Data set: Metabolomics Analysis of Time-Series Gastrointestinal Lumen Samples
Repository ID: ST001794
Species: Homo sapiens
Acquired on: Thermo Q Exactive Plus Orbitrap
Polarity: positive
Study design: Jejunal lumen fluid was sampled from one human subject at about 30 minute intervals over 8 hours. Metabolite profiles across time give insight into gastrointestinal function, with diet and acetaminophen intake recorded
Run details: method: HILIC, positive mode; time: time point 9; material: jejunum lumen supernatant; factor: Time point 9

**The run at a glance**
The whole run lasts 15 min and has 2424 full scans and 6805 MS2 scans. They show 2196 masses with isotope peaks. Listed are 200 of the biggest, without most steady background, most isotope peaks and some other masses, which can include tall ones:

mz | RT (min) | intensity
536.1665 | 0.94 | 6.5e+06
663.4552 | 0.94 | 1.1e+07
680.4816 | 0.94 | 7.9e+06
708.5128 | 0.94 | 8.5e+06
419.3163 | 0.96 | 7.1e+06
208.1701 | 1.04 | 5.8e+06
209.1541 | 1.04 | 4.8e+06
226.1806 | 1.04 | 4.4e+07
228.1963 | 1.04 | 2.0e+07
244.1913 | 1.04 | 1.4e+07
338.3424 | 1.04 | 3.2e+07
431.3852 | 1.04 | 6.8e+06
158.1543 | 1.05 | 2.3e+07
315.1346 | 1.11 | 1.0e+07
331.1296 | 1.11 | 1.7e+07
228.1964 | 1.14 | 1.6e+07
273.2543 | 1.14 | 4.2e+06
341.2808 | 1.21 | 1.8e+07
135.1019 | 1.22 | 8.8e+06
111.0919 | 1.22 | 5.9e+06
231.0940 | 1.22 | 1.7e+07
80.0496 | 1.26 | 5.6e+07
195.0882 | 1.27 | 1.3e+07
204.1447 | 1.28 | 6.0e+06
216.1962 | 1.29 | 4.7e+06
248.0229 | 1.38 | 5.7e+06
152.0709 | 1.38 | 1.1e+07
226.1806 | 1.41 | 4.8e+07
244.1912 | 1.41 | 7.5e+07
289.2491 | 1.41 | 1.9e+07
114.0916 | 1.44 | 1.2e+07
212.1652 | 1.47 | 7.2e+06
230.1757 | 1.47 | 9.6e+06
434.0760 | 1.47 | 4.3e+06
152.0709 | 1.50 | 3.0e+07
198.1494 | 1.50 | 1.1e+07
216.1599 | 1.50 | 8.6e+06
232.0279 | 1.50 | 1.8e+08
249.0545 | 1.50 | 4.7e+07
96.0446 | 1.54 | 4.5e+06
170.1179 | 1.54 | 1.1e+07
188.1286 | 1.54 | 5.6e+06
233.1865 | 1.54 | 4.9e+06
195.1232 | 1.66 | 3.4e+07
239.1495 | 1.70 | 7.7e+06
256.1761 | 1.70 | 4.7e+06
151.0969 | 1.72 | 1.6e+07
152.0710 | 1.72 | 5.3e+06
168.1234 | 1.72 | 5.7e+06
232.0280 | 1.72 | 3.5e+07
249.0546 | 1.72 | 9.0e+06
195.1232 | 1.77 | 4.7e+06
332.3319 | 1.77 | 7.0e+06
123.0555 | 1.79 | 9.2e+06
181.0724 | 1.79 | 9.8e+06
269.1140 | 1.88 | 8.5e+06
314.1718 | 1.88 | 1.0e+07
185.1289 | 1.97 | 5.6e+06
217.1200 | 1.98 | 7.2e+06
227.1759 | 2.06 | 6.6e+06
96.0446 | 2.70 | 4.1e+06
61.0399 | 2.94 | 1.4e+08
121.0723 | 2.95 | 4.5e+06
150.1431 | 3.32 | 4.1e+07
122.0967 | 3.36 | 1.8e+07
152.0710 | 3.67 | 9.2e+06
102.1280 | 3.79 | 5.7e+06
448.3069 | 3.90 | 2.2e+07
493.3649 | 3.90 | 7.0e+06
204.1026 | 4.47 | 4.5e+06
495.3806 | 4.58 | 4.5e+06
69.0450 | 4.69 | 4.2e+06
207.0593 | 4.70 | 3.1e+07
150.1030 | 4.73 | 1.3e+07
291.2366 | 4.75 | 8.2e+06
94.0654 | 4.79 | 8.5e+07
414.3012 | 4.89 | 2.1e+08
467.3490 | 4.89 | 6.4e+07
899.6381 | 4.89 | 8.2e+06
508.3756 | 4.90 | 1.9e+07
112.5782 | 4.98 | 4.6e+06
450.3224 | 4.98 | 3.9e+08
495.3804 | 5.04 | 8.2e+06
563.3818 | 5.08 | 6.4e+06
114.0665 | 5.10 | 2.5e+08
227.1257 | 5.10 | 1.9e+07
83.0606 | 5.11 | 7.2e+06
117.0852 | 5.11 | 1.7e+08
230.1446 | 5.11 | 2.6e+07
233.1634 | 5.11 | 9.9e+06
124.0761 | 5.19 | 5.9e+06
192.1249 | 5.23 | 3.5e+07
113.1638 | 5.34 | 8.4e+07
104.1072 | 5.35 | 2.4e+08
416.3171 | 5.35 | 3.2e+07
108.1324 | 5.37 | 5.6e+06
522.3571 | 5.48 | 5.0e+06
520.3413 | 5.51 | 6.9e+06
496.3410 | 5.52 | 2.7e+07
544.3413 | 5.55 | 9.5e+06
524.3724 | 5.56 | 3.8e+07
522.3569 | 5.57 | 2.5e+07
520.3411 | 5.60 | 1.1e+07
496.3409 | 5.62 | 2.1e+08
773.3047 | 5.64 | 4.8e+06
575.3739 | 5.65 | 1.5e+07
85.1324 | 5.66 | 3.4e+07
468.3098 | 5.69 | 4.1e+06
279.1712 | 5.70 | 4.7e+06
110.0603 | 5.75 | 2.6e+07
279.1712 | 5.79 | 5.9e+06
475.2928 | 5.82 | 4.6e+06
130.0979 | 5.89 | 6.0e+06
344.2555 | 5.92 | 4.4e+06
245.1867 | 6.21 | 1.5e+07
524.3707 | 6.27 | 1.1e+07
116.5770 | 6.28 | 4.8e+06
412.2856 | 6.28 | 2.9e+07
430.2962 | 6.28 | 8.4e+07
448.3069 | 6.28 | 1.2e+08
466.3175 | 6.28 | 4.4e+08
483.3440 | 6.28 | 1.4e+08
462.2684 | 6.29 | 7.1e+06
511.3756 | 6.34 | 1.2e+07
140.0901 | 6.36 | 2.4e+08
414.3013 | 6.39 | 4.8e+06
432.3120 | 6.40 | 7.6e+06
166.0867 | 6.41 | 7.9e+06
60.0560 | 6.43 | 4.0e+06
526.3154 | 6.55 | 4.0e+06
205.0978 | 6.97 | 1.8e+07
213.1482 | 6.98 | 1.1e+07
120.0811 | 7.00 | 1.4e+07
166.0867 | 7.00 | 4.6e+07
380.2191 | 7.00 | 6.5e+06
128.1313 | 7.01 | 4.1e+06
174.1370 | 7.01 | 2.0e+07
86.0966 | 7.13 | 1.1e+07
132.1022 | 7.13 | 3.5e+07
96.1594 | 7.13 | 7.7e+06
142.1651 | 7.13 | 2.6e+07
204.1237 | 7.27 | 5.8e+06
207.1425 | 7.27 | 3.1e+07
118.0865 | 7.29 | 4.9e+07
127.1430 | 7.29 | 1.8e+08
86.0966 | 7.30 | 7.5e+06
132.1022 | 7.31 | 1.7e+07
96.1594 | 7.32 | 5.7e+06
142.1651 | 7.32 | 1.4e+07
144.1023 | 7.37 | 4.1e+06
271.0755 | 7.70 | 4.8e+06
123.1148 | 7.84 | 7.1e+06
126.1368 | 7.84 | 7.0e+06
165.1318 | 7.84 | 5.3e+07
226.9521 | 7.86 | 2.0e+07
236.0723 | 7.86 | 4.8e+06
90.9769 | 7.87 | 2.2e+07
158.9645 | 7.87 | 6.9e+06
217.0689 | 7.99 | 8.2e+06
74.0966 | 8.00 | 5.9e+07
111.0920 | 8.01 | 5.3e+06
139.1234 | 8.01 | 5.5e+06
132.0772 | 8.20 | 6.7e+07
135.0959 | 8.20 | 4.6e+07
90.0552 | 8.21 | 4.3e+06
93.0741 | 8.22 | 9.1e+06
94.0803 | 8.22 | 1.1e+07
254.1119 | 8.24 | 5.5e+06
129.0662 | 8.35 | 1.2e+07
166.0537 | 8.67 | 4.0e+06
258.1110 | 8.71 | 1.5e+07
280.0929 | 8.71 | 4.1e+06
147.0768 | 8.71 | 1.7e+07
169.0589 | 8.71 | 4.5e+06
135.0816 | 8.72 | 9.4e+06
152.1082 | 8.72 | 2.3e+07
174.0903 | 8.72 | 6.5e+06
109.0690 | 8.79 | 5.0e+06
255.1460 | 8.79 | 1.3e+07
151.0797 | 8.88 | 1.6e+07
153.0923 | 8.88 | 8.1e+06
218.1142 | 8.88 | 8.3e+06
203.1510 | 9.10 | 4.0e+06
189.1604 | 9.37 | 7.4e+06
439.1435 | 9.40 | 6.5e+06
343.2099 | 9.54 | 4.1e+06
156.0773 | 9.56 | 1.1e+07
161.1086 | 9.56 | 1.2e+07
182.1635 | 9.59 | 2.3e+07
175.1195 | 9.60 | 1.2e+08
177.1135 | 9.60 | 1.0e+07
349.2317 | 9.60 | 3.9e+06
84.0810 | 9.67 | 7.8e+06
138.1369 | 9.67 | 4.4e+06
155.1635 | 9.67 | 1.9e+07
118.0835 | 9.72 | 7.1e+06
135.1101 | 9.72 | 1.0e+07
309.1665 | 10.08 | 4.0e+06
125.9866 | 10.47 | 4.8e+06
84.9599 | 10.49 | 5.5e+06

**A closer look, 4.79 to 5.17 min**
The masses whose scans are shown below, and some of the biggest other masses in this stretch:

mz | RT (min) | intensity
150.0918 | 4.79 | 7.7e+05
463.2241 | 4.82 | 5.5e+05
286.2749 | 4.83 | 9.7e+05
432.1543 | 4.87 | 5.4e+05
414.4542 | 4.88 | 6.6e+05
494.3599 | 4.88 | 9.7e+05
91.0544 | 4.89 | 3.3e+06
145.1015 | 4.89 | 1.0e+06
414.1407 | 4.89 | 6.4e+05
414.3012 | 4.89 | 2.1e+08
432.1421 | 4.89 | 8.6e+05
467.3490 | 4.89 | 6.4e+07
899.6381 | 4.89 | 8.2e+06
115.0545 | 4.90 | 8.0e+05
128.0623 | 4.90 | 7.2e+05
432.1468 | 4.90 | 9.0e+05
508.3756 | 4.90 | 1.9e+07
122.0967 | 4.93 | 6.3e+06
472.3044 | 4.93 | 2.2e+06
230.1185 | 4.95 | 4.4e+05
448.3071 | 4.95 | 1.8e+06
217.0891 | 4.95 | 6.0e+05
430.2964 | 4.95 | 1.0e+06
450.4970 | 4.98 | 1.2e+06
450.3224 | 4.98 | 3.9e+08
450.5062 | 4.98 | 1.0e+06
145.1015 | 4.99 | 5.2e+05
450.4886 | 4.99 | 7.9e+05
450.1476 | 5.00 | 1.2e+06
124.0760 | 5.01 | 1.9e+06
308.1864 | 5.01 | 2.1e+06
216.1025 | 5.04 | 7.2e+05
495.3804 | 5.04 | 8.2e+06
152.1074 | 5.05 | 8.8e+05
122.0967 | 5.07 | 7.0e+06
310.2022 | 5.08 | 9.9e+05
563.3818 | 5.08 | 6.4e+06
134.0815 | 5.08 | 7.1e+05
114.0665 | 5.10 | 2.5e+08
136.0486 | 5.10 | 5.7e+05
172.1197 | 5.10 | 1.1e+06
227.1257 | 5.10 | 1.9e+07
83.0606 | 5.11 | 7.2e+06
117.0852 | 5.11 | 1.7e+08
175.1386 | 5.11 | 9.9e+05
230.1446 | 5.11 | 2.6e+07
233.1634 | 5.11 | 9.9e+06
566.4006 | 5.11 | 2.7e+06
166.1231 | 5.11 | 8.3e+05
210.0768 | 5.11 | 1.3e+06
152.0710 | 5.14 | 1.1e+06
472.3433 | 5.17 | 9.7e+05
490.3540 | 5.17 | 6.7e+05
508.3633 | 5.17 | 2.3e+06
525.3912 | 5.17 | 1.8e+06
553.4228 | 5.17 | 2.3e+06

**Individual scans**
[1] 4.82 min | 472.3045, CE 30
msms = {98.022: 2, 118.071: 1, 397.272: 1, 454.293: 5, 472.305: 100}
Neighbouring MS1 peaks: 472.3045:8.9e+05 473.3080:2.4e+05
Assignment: Tentatively glycodeoxycholic acid, CC(CCC(=O)NCC(=O)O)C1CCC2C3CCC4CC(O)CCC4(C)C3CC(O)C12C (C26H43NO5, [M+Na]+). Estimated probability 0.55.
Chance of each structure for C26H43NO5 [M+Na]+: glycodeoxycholic acid, CC(CCC(=O)NCC(=O)O)C1CCC2C3CCC4CC(O)CCC4(C)C3CC(O)C12C 0.55; Glycoursodeoxycholic acid, CC(CCC(=O)NCC(=O)O)C1CCC2C3C(O)CC4CC(O)CCC4(C)C3CCC12C 0.07; Glycohyodeoxycholic acid, CC(CCC(=O)NCC(=O)O)C1CCC2C3CC(O)C4CC(O)CCC4(C)C3CCC12C 0.04; other 0.34
Assigned peaks: 98.022 C2H5NNaO2+; 397.272 C24H38NaO3+; 454.293 C26H41NNaO4+; 472.305 C26H43NNaO5+ (precursor)

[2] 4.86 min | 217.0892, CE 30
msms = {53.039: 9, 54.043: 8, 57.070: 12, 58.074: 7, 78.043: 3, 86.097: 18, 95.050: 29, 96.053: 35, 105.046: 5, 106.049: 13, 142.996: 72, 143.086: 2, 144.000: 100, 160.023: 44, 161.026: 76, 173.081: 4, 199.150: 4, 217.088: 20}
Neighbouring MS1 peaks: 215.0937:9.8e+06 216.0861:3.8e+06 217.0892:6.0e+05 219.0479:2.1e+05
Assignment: Reads as magnesium adduct ion (MgC4H16N3O4Na+). Estimated probability 0.55.

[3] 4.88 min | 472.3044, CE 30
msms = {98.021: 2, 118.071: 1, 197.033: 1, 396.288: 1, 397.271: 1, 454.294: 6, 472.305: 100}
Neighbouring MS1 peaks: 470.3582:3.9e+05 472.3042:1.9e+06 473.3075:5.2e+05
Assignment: Tentatively glycodeoxycholic acid, CC(CCC(=O)NCC(=O)O)C1CCC2C3CCC4CC(O)CCC4(C)C3CC(O)C12C (C26H43NO5, [M+Na]+). Estimated probability 0.54.
Chance of each structure for C26H43NO5 [M+Na]+: glycodeoxycholic acid, CC(CCC(=O)NCC(=O)O)C1CCC2C3CCC4CC(O)CCC4(C)C3CC(O)C12C 0.54; Glycoursodeoxycholic acid, CC(CCC(=O)NCC(=O)O)C1CCC2C3C(O)CC4CC(O)CCC4(C)C3CCC12C 0.07; Glycohyodeoxycholic acid, CC(CCC(=O)NCC(=O)O)C1CCC2C3CC(O)C4CC(O)CCC4(C)C3CCC12C 0.04; other 0.35
Assigned peaks: 98.021 C2H5NNaO2+; 197.033 C8H7NO5+•; 396.288 C24H39NNaO2+; 397.271 C24H38NaO3+; 454.294 C26H41NNaO4+; 472.305 C26H43NNaO5+ (precursor)

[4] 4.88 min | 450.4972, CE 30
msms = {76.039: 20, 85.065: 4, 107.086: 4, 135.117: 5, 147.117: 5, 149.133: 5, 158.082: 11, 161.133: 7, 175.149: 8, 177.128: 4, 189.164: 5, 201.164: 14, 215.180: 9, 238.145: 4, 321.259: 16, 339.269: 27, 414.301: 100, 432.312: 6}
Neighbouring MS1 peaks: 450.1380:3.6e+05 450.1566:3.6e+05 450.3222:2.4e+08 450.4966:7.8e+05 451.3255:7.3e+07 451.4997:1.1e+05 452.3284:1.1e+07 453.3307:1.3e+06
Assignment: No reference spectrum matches. Formula: undetermined. Small ions: 161.133 C12H17+, 158.082 C7H12NO3+, 149.133 C11H17+, 76.039 C2H6NO2+. The spectrum may be mixed.

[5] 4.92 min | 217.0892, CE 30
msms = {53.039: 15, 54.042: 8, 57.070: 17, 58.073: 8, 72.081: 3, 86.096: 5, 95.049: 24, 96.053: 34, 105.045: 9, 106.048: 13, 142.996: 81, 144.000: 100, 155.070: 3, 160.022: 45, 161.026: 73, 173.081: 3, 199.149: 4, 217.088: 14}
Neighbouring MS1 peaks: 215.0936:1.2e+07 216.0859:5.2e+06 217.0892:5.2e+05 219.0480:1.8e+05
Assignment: Reads as magnesium adduct ion (MgC4H16N3O4Na+). Estimated probability 0.55.

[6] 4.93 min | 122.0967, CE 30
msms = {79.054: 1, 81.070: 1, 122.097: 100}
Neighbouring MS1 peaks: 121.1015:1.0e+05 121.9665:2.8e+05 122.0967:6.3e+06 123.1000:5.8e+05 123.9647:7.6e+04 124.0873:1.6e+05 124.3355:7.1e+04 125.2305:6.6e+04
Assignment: Ion formula C8H12N+; adduct and structure open. A better scan would help confirm this. Estimated probability 0.98.
Assigned peaks: 79.054 C6H7+; 81.070 C6H9+; 122.097 C8H12N+ (precursor)

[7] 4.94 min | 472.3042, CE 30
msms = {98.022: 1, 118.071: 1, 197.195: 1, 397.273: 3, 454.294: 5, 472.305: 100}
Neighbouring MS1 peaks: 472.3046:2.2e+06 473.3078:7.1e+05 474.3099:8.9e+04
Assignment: Tentatively glycodeoxycholic acid, CC(CCC(=O)NCC(=O)O)C1CCC2C3CCC4CC(O)CCC4(C)C3CC(O)C12C (C26H43NO5, [M+Na]+). Estimated probability 0.55.
Chance of each structure for C26H43NO5 [M+Na]+: glycodeoxycholic acid, CC(CCC(=O)NCC(=O)O)C1CCC2C3CCC4CC(O)CCC4(C)C3CC(O)C12C 0.55; Glycoursodeoxycholic acid, CC(CCC(=O)NCC(=O)O)C1CCC2C3C(O)CC4CC(O)CCC4(C)C3CCC12C 0.07; Glycohyodeoxycholic acid, CC(CCC(=O)NCC(=O)O)C1CCC2C3CC(O)C4CC(O)CCC4(C)C3CCC12C 0.04; other 0.34
Assigned peaks: 98.022 C2H5NNaO2+; 397.273 C24H38NaO3+; 454.294 C26H41NNaO4+; 472.305 C26H43NNaO5+ (precursor)

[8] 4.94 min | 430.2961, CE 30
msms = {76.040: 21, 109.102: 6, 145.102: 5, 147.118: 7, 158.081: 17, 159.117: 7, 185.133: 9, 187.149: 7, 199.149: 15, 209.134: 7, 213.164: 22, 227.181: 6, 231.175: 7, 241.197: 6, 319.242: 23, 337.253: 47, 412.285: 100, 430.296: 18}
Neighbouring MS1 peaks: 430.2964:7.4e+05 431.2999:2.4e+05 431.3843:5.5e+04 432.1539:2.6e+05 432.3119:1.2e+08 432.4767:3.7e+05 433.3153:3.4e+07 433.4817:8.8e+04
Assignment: Ion formula C26H40NO4+; adduct and structure open. Estimated probability 1.00.
Assigned peaks: 76.040 C2H6NO2+; 109.102 C8H13+; 145.102 C11H13+; 147.118 C11H15+; 158.081 C7H12NO3+; 159.117 C12H15+; 185.133 C14H17+; 187.149 C14H19+; 199.149 C15H19+; 209.134 C16H17+; 213.164 C16H21+; 231.175 C16H23O+; 241.197 C18H25+; 319.242 C24H31+; 337.253 C24H33O+; 412.285 C26H38NO3+; 430.296 C26H40NO4+ (precursor)

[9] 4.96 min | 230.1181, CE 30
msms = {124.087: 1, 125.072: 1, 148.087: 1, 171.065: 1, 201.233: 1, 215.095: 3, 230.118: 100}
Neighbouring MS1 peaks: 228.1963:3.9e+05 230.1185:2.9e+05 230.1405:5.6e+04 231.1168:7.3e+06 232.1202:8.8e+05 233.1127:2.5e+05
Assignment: Tentative composition C14H16NO2+.

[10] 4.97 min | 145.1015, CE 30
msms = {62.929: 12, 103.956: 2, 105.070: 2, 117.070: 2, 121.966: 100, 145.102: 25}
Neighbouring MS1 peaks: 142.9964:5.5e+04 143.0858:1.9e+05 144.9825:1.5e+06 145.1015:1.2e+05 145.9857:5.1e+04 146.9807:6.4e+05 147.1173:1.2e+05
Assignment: Ion formula C11H13+; adduct and structure open. A better scan would help confirm this. Much of the strong signal is not assigned to this ion. The spectrum may be mixed.

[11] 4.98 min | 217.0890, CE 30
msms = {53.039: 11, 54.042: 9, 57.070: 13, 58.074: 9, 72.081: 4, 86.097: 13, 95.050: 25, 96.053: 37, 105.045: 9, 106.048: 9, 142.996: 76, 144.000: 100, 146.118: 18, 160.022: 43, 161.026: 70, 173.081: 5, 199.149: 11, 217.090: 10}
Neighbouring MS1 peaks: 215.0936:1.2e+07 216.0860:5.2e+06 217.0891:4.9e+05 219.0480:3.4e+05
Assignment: Reads as magnesium adduct ion (MgC4H16N3O4Na+). Estimated probability 0.55.

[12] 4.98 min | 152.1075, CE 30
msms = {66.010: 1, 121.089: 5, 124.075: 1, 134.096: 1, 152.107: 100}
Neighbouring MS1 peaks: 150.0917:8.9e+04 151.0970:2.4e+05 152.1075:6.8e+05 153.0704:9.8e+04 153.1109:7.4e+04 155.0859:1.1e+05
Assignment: Ion C9H14NO+, likely [M+H]+ of C9H13NO; structure open. Estimated probability 0.70. Likely class: Pyridines and derivatives.
Chance of each structure for C9H13NO [M+H]+: 2-(3-methyl-2-pyridinyl)propan-1-ol, Cc1cccnc1C(C)CO 0.12; Benzenemethanol, 4-(dimethylamino)-, CN(C)c1ccc(CO)cc1 0.06; other 0.82
Assigned peaks: 66.010 C4H2O+•; 121.089 C8H11N+•; 124.075 C7H10NO+; 134.096 C9H12N+; 152.107 C9H14NO+ (precursor)

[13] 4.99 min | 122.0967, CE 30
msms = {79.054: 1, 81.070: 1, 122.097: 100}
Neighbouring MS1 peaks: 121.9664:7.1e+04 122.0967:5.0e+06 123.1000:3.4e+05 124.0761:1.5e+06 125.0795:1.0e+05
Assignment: Ion formula C8H12N+; adduct and structure open. A better scan would help confirm this. Estimated probability 0.98.
Assigned peaks: 79.054 C6H7+; 81.070 C6H9+; 122.097 C8H12N+ (precursor)

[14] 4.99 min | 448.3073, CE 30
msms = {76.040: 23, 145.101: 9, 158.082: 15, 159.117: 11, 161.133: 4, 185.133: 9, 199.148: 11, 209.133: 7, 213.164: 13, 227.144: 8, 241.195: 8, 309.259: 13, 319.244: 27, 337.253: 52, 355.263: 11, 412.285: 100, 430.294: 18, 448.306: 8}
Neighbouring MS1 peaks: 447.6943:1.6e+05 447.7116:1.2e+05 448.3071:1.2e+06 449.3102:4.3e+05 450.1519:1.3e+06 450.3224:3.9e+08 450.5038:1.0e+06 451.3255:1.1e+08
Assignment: Level 2: glycocholic acid | C26H43NO6 | [M+H-H2O]+ | CC(CCC(=O)NCC(=O)O)C1CCC2C3C(O)CC4CC(O)CCC4(C)C3CC(O)C12C.
Assigned peaks: 76.040 C2H6NO2+; 145.101 C11H13+; 158.082 C7H12NO3+; 159.117 C12H15+; 161.133 C12H17+; 185.133 C14H17+; 199.148 C15H19+; 209.133 C16H17+; 213.164 C16H21+; 227.144 C16H19O+; 241.195 C18H25+; 309.259 C23H33+; 319.244 C24H31+; 337.253 C24H33O+; 355.263 C24H35O2+; 412.285 C26H38NO3+; 448.306 C26H42NO5+ (precursor)

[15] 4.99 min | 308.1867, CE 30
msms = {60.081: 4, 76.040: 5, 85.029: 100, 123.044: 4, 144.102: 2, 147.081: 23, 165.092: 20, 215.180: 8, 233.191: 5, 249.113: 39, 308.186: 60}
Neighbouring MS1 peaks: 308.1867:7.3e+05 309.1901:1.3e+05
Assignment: Ion formula C17H26NO4+; adduct and structure open. Estimated probability 1.00.
Assigned peaks: 60.081 C3H10N+; 76.040 C2H6NO2+; 85.029 C4H5O2+; 123.044 C7H7O2+; 147.081 C10H11O+; 165.092 C10H13O2+; 215.180 C16H23+; 233.191 C16H25O+; 249.113 C14H17O4+; 308.186 C17H26NO4+ (precursor)

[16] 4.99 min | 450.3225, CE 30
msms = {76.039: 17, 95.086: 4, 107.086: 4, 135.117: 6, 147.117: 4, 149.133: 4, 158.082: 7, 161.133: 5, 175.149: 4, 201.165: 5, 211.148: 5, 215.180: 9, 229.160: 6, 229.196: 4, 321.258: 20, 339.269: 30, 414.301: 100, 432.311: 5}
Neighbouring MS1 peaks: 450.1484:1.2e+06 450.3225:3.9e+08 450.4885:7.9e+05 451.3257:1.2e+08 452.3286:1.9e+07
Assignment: [M+H]+ of C26H43NO5: Glycoursodeoxycholic acid, CC(CCC(=O)NCC(=O)O)C1CCC2C3C(O)CC4CC(O)CCC4(C)C3CCC12C, or an isomer much like it. Estimated probability 0.99.
Assigned peaks: 76.039 C2H6NO2+; 135.117 C10H15+; 149.133 C11H17+; 158.082 C7H12NO3+; 161.133 C12H17+; 201.165 C15H21+; 211.148 C16H19+; 215.180 C16H23+; 229.160 C16H21O+; 321.258 C24H33+; 339.269 C24H35O+; 414.301 C26H40NO3+; 432.311 C26H42NO4+

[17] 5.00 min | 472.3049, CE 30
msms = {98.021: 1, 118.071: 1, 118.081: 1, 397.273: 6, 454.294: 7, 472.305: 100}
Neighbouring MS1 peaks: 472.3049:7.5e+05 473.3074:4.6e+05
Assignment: Tentatively glycodeoxycholic acid, CC(CCC(=O)NCC(=O)O)C1CCC2C3CCC4CC(O)CCC4(C)C3CC(O)C12C (C26H43NO5, [M+Na]+). Estimated probability 0.53. Likely class: Steroids and steroid derivatives.
Chance of each structure for C26H43NO5 [M+Na]+: glycodeoxycholic acid, CC(CCC(=O)NCC(=O)O)C1CCC2C3CCC4CC(O)CCC4(C)C3CC(O)C12C 0.53; CC(CCC(=O)NCC(=O)O)C1CCC2C3C(O)CC4CCCCC4(C)C3CC(O)C12C (in silico) 0.06; Glycohyodeoxycholic acid, CC(CCC(=O)NCC(=O)O)C1CCC2C3CC(O)C4CC(O)CCC4(C)C3CCC12C 0.04; other 0.37
Assigned peaks: 98.021 C2H5NNaO2+; 397.273 C24H38NaO3+; 454.294 C26H41NNaO4+; 472.305 C26H43NNaO5+ (precursor)

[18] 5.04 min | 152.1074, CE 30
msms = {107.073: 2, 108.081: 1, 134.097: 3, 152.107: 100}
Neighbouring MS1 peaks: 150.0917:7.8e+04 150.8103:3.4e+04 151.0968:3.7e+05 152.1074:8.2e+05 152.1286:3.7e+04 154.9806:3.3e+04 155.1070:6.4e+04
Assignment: Ion C9H14NO+, likely [M+H]+ of C9H13NO; structure open. Estimated probability 0.91.
Assigned peaks: 107.073 C7H9N+•; 108.081 C7H10N+; 134.097 C9H12N+; 152.107 C9H14NO+ (precursor)

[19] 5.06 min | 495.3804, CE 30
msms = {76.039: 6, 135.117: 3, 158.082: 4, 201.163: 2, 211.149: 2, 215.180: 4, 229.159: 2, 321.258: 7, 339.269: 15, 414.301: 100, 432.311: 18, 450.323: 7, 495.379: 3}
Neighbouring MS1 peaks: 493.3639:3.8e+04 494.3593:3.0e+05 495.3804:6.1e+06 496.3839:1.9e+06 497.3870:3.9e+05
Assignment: Ion C28H51N2O5+, likely [M+NH4]+ of C28H47NO5; structure open. Estimated probability 0.74.
Chance of each structure for C28H47NO5 [M+NH4]+: CCOC(=O)CNC(=O)CCC(C)C1CCC2C3CCC4CC(O)CCC4(C)C3CC(O)C12C 0.06; CCOC(=O)CNC(=O)CCC(C)C1CCC2C3C(O)CC4CC(O)CCC4(C)C3CCC12C 0.06; CCOC1CCC2(C)C(C1)CC(O)C1C2CCC2(C)C(C(C)CCC(=O)NCC(=O)O)CCC12 (in silico) 0.03; other 0.85
Assigned peaks: 76.039 C2H6NO2+; 215.180 C16H23+; 414.301 C26H40NO3+; 432.311 C26H42NO4+; 450.323 C26H44NO5+; 495.379 C28H51N2O5+ (precursor)

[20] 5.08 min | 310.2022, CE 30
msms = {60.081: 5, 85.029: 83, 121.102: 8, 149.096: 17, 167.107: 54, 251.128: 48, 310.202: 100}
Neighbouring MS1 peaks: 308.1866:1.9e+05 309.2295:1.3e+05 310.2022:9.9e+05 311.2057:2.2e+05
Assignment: Fragments are those of a acylcarnitine. Mass fits CAR 10:3, C17H27NO4, as [M+H]+. Double-bond position and branching are not determined.
Assigned peaks: 60.081 C3H10N+; 85.029 C4H5O2+; 121.102 C9H13+; 149.096 C10H13O+; 167.107 C10H15O2+; 251.128 C14H19O4+; 310.202 C17H28NO4+ (precursor)

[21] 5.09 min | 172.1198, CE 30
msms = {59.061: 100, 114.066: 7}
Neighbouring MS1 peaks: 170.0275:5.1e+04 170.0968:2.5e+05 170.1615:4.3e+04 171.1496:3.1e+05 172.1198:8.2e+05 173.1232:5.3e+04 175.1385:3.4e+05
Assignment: Ion formula C6H14N5O+; adduct and structure open. Estimated probability 0.98.
Chance of each structure for C6H13N5O [M+H]+: 2-amino-1-methyl-3,4,5,7,8,9-hexahydro-2H-purin-6-one, CN1C(=O)C2NCNC2NC1N 0.06; 2-(methylamino)-1,2,3,4,5,7,8,9-octahydropurin-6-one, CNC1NC(=O)C2NCNC2N1 0.04; other 0.90
Assigned peaks: 59.061 C2H7N2+; 114.066 C4H8N3O+

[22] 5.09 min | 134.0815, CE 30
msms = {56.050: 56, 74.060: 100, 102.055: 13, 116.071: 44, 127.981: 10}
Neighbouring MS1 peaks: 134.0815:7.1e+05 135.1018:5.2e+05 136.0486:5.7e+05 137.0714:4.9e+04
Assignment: Ion C5H12NO3+, likely [M+H]+ of C5H11NO3; structure open. Estimated probability 0.97.
Chance of each structure for C5H11NO3 [M+H]+: methyl (2S)-2-amino-4-hydroxybutanoate, COC(=O)C(N)CCO (in silico) 0.13; methyl (2S,3S)-2-amino-3-hydroxybutanoate, COC(=O)C(N)C(C)O 0.05; other 0.82
Assigned peaks: 56.050 C3H6N+; 74.060 C3H8NO+; 102.055 C4H8NO2+; 116.071 C5H10NO2+

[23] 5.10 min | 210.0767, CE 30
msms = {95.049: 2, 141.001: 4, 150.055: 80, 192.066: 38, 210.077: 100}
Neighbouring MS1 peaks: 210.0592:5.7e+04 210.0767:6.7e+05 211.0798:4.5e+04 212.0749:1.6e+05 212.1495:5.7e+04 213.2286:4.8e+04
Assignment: Tentative composition C10H12NO4+. Estimated probability 0.64.
Assigned peaks: 150.055 C8H8NO2+; 192.066 C10H10NO3+; 210.077 C10H12NO4+ (precursor)

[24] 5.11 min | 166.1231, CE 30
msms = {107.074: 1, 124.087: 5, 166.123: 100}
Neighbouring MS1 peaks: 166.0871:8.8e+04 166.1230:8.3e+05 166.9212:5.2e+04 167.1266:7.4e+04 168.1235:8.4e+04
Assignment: Tentative composition C10H16NO+. A better scan would help confirm this.

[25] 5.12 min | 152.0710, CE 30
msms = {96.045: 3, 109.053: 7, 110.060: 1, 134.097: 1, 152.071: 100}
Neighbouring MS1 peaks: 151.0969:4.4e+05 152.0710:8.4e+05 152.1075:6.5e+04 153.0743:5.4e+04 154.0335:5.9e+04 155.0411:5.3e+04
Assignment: Ion formula C8H10NO2+; adduct and structure open. Estimated probability 1.00.
Chance of each structure: 1-(3-hydroxypyridin-1-ium-1-yl)propan-2-one, CC(=O)C[n+]1cccc(O)c1 as [M]+ 0.16; 1-(2-oxopropyl)pyridin-4-one, CC(=O)Cn1ccc(=O)cc1 as [M+H]+ 0.08; Acetaminophen, CC(=O)Nc1ccc(O)cc1 as [M+H]+ 0.04; other 0.72
Assigned peaks: 96.045 C5H6NO+; 109.053 C6H7NO+•; 110.060 C6H8NO+; 152.071 C8H10NO2+ (precursor)

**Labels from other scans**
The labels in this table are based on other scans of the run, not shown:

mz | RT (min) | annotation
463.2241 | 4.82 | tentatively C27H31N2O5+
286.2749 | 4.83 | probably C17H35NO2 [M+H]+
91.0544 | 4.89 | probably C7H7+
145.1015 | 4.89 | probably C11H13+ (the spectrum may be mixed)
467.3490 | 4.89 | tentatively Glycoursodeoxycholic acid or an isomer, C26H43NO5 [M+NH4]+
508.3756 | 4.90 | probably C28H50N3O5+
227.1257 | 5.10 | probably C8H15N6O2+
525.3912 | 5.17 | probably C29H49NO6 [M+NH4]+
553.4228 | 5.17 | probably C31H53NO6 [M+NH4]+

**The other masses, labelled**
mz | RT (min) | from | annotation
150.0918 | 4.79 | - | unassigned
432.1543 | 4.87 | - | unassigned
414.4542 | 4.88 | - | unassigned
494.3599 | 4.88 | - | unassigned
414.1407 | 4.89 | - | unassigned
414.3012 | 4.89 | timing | probably [M+H-2H2O]+ of the molecule that gives 467.3490 (tentatively Glycoursodeoxycholic acid or an isomer)
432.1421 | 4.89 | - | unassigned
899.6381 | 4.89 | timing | probably [2M+H]+ of the molecule that gives 467.3490 (tentatively Glycoursodeoxycholic acid or an isomer)
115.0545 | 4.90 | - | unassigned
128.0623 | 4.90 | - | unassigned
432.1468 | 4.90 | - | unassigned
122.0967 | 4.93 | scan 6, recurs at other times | probably C8H12N+ (perhaps background, or a peak's tail)
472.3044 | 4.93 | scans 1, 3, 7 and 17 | tentatively glycodeoxycholic acid, C26H43NO5 [M+Na]+
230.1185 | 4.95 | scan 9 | tentatively C14H16NO2+
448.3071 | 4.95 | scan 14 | putatively glycocholic acid, C26H43NO6 [M+H-H2O]+
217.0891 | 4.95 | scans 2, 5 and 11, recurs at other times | probably a magnesium adduct ion (perhaps background, or a peak's tail)
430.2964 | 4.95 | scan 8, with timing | probably [M+H-2H2O]+ of the molecule that gives 448.3071 (putatively glycocholic acid)
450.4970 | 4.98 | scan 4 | unassigned
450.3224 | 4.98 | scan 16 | Glycoursodeoxycholic acid or an isomer, C26H43NO5 [M+H]+
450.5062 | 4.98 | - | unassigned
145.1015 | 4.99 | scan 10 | probably C11H13+ (the spectrum may be mixed)
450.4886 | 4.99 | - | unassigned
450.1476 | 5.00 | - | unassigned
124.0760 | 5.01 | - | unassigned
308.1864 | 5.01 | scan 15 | C17H26NO4+
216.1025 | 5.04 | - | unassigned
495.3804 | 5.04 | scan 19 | probably C28H47NO5 [M+NH4]+
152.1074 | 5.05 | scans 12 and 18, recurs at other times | probably C9H13NO [M+H]+ (perhaps background, or a peak's tail)
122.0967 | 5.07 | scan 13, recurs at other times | probably C8H12N+ (perhaps background, or a peak's tail)
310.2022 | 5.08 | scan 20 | CAR 10:3, C17H27NO4 [M+H]+
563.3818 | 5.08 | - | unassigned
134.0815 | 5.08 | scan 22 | probably C5H11NO3 [M+H]+
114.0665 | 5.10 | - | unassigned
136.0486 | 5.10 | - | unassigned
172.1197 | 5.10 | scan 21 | C6H14N5O+
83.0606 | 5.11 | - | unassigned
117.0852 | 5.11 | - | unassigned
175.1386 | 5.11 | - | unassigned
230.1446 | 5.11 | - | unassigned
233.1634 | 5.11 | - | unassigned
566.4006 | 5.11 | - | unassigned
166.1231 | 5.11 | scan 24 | tentatively C10H16NO+
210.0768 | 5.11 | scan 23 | tentatively C10H12NO4+
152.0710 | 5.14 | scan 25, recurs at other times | C8H10NO2+ (perhaps background, or a peak's tail)
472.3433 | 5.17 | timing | probably [M+H-2H2O]+ of the molecule that gives 525.3912 (C29H49NO6)
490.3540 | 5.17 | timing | probably [M+H-H2O]+ of the molecule that gives 525.3912 (C29H49NO6)
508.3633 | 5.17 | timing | probably [M+H]+ of the molecule that gives 525.3912 (C29H49NO6)

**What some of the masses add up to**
- At 4.89 min, 3 masses probably come from one molecule, tentatively Glycoursodeoxycholic acid or an isomer (C26H43NO5): 467.3490 [M+NH4]+, 414.3012 [M+H-2H2O]+ and 899.6381 [2M+H]+.
- At 4.95 min, 2 masses probably come from one molecule, putatively glycocholic acid (C26H43NO6): 448.3071 [M+H-H2O]+ and 430.2964 [M+H-2H2O]+.
- At 5.17 min, 4 masses probably come from one molecule, C29H49NO6: 525.3912 [M+NH4]+, 508.3633 [M+H]+, 490.3540 [M+H-H2O]+ and 472.3433 [M+H-2H2O]+.